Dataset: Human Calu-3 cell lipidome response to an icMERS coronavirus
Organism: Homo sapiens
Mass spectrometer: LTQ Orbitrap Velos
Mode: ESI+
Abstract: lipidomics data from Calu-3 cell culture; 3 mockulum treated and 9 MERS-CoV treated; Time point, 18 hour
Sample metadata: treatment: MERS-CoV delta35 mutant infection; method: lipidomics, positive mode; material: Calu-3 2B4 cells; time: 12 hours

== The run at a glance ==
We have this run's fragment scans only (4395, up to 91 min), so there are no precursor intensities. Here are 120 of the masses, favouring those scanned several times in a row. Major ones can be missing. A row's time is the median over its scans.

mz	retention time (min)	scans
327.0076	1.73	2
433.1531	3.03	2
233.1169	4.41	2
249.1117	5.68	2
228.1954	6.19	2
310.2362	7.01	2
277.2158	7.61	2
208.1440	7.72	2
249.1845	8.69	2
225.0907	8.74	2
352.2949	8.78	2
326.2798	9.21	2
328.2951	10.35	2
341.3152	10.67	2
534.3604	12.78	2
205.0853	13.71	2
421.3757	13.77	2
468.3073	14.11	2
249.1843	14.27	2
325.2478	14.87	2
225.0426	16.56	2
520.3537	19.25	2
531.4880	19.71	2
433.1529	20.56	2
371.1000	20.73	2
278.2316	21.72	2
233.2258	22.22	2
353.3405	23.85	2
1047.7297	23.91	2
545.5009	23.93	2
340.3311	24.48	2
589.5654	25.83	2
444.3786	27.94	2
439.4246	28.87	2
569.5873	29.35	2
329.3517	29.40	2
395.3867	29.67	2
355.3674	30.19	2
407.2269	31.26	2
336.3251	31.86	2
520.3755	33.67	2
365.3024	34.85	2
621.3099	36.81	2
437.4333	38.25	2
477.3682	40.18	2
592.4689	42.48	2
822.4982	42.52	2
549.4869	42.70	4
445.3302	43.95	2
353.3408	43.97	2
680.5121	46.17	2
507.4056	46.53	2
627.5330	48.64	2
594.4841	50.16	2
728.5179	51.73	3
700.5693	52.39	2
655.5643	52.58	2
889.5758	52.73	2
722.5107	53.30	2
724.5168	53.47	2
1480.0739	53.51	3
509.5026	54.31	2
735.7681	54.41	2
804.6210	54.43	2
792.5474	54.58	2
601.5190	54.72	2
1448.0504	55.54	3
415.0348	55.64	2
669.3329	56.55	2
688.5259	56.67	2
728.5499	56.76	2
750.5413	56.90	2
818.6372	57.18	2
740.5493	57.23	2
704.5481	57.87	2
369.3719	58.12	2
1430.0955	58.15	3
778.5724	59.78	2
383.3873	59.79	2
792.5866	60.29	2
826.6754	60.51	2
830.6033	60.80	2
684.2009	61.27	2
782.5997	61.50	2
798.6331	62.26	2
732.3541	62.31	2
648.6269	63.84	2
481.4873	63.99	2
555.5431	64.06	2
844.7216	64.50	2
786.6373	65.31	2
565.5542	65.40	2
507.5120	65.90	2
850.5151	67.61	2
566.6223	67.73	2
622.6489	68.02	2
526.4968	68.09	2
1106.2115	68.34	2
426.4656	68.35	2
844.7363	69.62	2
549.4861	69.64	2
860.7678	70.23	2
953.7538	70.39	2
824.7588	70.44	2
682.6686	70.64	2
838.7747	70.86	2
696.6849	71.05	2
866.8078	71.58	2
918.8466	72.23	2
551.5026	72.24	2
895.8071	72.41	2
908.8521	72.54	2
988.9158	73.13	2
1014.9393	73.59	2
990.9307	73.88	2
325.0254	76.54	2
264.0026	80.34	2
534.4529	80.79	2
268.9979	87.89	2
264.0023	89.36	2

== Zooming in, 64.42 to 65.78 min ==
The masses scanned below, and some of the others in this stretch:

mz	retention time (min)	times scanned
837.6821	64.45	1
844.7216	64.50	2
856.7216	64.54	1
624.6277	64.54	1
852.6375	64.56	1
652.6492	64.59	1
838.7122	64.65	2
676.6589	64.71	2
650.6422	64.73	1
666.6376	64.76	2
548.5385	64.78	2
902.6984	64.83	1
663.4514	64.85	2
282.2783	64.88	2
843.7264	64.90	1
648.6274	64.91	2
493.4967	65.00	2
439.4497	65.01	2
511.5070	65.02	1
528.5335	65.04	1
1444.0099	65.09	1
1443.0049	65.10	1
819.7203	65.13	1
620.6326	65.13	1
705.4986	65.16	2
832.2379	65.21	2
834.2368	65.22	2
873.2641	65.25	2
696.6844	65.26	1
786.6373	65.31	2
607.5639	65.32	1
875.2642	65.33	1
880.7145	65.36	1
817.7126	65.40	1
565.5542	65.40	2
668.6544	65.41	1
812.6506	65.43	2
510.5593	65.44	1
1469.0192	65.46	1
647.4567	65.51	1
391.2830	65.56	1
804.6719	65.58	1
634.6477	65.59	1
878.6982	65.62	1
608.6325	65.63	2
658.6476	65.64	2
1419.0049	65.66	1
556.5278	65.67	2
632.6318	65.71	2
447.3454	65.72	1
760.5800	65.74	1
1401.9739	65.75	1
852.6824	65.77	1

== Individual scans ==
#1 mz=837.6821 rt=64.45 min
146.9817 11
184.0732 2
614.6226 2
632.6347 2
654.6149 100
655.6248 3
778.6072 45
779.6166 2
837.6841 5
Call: Assigned ions: 778.6072 C44H86NNaO6P+, 146.9817 C2H5NaO4P+. Likely the lipid SM 42:1;O2 (C47H95N2O6P, [M+Na]+). Estimated probability 0.83.

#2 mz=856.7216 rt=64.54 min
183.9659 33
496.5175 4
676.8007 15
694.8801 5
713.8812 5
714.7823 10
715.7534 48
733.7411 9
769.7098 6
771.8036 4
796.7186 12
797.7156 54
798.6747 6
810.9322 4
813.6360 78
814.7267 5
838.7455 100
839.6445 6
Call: Tentative composition C50H98NO9+. This scan alone may not settle the call. Some main peaks are unassigned, so the spectrum may be mixed.

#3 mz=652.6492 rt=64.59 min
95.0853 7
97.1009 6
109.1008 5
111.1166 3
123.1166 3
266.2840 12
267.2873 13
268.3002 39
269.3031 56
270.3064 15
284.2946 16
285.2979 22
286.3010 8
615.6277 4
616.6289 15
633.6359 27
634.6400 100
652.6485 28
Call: Precursor loses H2O to 634.6400, 2 H2O to 616.6289. Ion formula C42H84NO3+; adduct and structure open. What was isolated is the M+2 isotope of that ion.

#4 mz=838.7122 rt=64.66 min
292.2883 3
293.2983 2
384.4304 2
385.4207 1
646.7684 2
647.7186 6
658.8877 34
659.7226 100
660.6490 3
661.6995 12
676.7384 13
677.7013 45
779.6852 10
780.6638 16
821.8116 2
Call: Ion formula C50H96NO8+; adduct and structure open. This scan alone may not settle the call. Some main peaks are unassigned, so the spectrum may be mixed.

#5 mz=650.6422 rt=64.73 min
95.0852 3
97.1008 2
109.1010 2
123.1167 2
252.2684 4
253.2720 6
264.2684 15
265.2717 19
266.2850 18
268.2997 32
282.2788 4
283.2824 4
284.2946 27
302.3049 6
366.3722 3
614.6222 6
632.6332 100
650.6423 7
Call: Precursor loses H2O to 632.6332. Fragment formulas: 632.6332 C42H82NO2+, 284.2946 C18H38NO+, 268.2997 C18H38N+, 264.2684 C18H34N+. Tentatively the lipid Cer 42:1;O2 (C42H83NO3, [M+H]+). Estimated probability 0.65.

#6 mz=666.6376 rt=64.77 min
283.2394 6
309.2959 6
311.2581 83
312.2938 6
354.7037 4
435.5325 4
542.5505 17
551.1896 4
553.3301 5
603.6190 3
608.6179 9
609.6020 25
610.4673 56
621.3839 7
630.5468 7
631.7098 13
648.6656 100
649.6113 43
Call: Precursor loses NH3 to 649.6113. Fragments: 649.6113 C42H81O4+, 542.5505 C34H72NO3+, 311.2581 C19H35O3+. Tentative composition C42H84NO4+.

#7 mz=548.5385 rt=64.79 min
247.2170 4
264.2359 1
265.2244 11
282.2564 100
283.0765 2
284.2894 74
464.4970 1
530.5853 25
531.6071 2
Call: Ion formula C36H70NO2+; adduct and structure open. This scan alone may not settle the call.

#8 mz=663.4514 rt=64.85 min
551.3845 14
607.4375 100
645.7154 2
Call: Ion formula C42H64O4P+; adduct and structure open. This scan alone may not settle the call. Some main peaks are unassigned, so the spectrum may be mixed.

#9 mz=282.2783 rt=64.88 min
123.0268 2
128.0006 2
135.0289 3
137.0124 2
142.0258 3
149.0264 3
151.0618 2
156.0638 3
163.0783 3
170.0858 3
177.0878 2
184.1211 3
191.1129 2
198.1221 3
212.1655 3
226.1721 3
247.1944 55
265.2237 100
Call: Tentative composition C18H36NO+. Some main peaks are unassigned, so the spectrum may be mixed.

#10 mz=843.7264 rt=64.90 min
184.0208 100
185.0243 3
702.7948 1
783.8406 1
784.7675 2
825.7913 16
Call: Tentative composition C49H100N2O6P+. This scan alone may not settle the call. Some main peaks are unassigned, so the spectrum may be mixed.

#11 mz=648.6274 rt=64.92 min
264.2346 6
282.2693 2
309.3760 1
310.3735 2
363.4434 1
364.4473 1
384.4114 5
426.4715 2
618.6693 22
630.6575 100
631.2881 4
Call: Ion formula C42H82NO3+; adduct and structure open. This scan alone may not settle the call. Some main peaks are unassigned, so the spectrum may be mixed.

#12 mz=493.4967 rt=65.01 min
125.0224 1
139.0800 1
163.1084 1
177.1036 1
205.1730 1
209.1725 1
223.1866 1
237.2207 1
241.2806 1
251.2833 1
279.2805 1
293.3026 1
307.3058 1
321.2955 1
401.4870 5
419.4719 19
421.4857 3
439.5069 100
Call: Tentative composition C33H65O2+. This scan alone may not settle the call. Some main peaks are unassigned, so the spectrum may be mixed.

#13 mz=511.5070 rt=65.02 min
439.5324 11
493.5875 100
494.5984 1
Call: Ion formula C33H67O3+; adduct and structure open. This scan alone may not settle the call. Some main peaks are unassigned, so the spectrum may be mixed.

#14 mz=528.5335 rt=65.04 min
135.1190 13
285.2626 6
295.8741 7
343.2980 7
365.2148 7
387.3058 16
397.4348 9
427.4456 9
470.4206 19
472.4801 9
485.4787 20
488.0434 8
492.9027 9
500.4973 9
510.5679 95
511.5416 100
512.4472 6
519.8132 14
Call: Tentative composition C33H70NO3+. This scan alone may not settle the call.

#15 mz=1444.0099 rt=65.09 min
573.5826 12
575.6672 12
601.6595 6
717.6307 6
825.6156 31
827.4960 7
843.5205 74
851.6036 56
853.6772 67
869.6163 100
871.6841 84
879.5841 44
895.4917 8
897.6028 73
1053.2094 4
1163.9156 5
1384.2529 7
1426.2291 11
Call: Tentative composition C79H146NO17P2+. What was isolated is the M+1 isotope of that ion.

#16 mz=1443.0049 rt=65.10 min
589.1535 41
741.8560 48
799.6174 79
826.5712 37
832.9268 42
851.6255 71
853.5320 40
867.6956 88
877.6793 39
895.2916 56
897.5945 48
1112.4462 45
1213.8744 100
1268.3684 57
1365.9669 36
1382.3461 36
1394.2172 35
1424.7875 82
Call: Tentative composition C79H146NO17P2+. Some main peaks are unassigned, so the spectrum may be mixed.

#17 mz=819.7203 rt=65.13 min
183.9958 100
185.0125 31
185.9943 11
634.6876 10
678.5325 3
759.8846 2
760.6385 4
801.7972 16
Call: Tentative composition C47H98N2O6P+. What was isolated is the M+2 isotope of that ion.

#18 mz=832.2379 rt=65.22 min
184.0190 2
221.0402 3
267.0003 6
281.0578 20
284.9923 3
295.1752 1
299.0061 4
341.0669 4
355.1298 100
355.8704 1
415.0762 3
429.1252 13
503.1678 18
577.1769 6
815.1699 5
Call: Reads as siloxane background ion. This scan alone may not settle the call. Estimated probability 0.93.

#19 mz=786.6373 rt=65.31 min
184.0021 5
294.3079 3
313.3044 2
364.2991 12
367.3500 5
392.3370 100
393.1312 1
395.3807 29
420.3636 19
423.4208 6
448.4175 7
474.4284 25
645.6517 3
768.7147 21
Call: Ion formula C45H89NO7P+; adduct and structure open. This scan alone may not settle the call.

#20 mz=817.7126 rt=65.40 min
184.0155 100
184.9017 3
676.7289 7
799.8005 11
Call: Likely the lipid PE-Cer 45:0;O2 (C47H97N2O6P, [M+H]+). This scan alone may not settle the call. Estimated probability 0.74.

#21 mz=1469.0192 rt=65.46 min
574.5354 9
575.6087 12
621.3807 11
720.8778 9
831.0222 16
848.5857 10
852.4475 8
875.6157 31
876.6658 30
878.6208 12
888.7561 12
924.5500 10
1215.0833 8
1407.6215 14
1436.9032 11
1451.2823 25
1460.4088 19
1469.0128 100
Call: Tentative composition C81H148NO17P2+. This scan alone may not settle the call. Some main peaks are unassigned, so the spectrum may be mixed.

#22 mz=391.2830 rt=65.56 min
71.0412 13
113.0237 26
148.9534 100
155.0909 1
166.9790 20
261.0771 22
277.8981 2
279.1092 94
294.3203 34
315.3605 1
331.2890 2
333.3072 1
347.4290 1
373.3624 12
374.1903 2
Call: Tentative composition C24H39O4+. This scan alone may not settle the call. Some main peaks are unassigned, so the spectrum may be mixed.

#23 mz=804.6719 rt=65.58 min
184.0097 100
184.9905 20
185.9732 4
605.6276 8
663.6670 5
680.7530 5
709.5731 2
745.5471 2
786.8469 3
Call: Tentative composition C46H93NO7P+. What was isolated is the M+2 isotope of that ion.

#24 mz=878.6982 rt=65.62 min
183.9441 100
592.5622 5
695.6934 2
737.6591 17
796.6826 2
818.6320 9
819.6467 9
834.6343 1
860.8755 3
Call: Tentative composition C52H97NO7P+. This scan alone may not settle the call. Some main peaks are unassigned, so the spectrum may be mixed.

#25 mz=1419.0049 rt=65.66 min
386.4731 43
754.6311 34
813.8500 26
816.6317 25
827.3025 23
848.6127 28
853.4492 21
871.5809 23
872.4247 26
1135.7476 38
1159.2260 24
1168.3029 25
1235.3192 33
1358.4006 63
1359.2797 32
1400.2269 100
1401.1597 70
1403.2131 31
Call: Tentative composition C77H146NO17P2+. This scan alone may not settle the call. Some main peaks are unassigned, so the spectrum may be mixed.

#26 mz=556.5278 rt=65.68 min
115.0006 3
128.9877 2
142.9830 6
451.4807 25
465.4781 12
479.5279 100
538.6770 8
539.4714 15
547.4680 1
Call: Tentative composition C34H70NO4+. This scan alone may not settle the call.

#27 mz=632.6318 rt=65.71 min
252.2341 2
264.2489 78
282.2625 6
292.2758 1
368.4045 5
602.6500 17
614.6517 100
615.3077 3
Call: Ion formula C42H82NO2+; adduct and structure open. This scan alone may not settle the call. Some main peaks are unassigned, so the spectrum may be mixed.

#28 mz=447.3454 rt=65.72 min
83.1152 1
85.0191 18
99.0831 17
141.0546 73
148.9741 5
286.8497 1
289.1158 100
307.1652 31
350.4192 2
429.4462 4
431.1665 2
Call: Tentative composition C28H47O4+. Some main peaks are unassigned, so the spectrum may be mixed.

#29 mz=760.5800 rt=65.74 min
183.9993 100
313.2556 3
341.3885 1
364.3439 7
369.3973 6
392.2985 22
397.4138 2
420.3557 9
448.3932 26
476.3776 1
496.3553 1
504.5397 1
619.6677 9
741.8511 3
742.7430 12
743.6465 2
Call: Tentative composition C42H83NO8P+. This scan alone may not settle the call.

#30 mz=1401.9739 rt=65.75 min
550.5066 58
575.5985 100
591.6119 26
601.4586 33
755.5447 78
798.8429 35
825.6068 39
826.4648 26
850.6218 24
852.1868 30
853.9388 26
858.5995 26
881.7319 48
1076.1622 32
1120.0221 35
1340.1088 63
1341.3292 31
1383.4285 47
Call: Tentative composition C77H143O17P2+. Another ion of the same compound would help confirm this. Some main peaks are unassigned, so the spectrum may be mixed.

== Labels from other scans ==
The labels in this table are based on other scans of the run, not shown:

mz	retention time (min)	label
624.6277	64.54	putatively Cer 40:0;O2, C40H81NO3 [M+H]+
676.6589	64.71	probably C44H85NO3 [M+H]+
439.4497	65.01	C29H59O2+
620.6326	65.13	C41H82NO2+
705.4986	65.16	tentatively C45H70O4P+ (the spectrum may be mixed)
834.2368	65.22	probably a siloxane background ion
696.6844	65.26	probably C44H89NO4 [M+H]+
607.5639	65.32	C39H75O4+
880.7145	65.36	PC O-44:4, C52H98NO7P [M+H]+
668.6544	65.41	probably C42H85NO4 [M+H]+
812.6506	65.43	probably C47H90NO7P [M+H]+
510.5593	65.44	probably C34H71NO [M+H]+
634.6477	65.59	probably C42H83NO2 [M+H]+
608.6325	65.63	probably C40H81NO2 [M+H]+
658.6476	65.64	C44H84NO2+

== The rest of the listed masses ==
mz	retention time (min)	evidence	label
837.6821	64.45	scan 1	likely SM 42:1;O2, C47H95N2O6P [M+Na]+
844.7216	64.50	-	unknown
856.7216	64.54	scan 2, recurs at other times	tentatively C50H98NO9+ (the spectrum may be mixed) (perhaps background, or a peak's tail)
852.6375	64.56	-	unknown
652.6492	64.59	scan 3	perhaps an isotope peak of C42H84NO3+
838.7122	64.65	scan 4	probably C50H96NO8+ (the spectrum may be mixed)
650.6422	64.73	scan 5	tentatively Cer 42:1;O2, C42H83NO3 [M+H]+
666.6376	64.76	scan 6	tentatively C42H84NO4+
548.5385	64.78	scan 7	probably C36H70NO2+
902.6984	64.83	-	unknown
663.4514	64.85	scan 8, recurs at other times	probably C42H64O4P+ (the spectrum may be mixed) (perhaps background, or a peak's tail)
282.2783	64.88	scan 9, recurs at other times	tentatively C18H36NO+ (the spectrum may be mixed) (perhaps background, or a peak's tail)
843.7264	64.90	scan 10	tentatively C49H100N2O6P+ (the spectrum may be mixed)
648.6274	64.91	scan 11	probably C42H82NO3+ (the spectrum may be mixed)
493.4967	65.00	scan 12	tentatively C33H65O2+ (the spectrum may be mixed)
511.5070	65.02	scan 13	probably C33H67O3+ (the spectrum may be mixed)
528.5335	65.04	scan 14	tentatively C33H70NO3+
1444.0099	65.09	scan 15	perhaps an isotope peak of C79H146NO17P2+
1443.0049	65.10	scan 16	tentatively C79H146NO17P2+ (the spectrum may be mixed)
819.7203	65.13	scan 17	perhaps an isotope peak of C47H98N2O6P+
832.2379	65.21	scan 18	probably a siloxane background ion
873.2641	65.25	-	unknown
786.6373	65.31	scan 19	probably C45H89NO7P+
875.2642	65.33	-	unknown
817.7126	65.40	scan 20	likely PE-Cer 45:0;O2, C47H97N2O6P [M+H]+
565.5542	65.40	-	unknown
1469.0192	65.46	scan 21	tentatively C81H148NO17P2+ (the spectrum may be mixed)
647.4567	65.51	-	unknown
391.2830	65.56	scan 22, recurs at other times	tentatively C24H39O4+ (the spectrum may be mixed) (perhaps background, or a peak's tail)
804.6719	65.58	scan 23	perhaps an isotope peak of C46H93NO7P+
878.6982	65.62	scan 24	tentatively C52H97NO7P+ (the spectrum may be mixed)
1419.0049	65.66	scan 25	tentatively C77H146NO17P2+ (the spectrum may be mixed)
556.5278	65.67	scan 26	tentatively C34H70NO4+
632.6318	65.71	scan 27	probably C42H82NO2+ (the spectrum may be mixed)
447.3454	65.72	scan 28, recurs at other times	tentatively C28H47O4+ (the spectrum may be mixed) (perhaps background, or a peak's tail)
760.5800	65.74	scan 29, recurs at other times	tentatively C42H83NO8P+ (perhaps background, or a peak's tail)
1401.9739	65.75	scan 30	tentatively C77H143O17P2+ (the spectrum may be mixed)
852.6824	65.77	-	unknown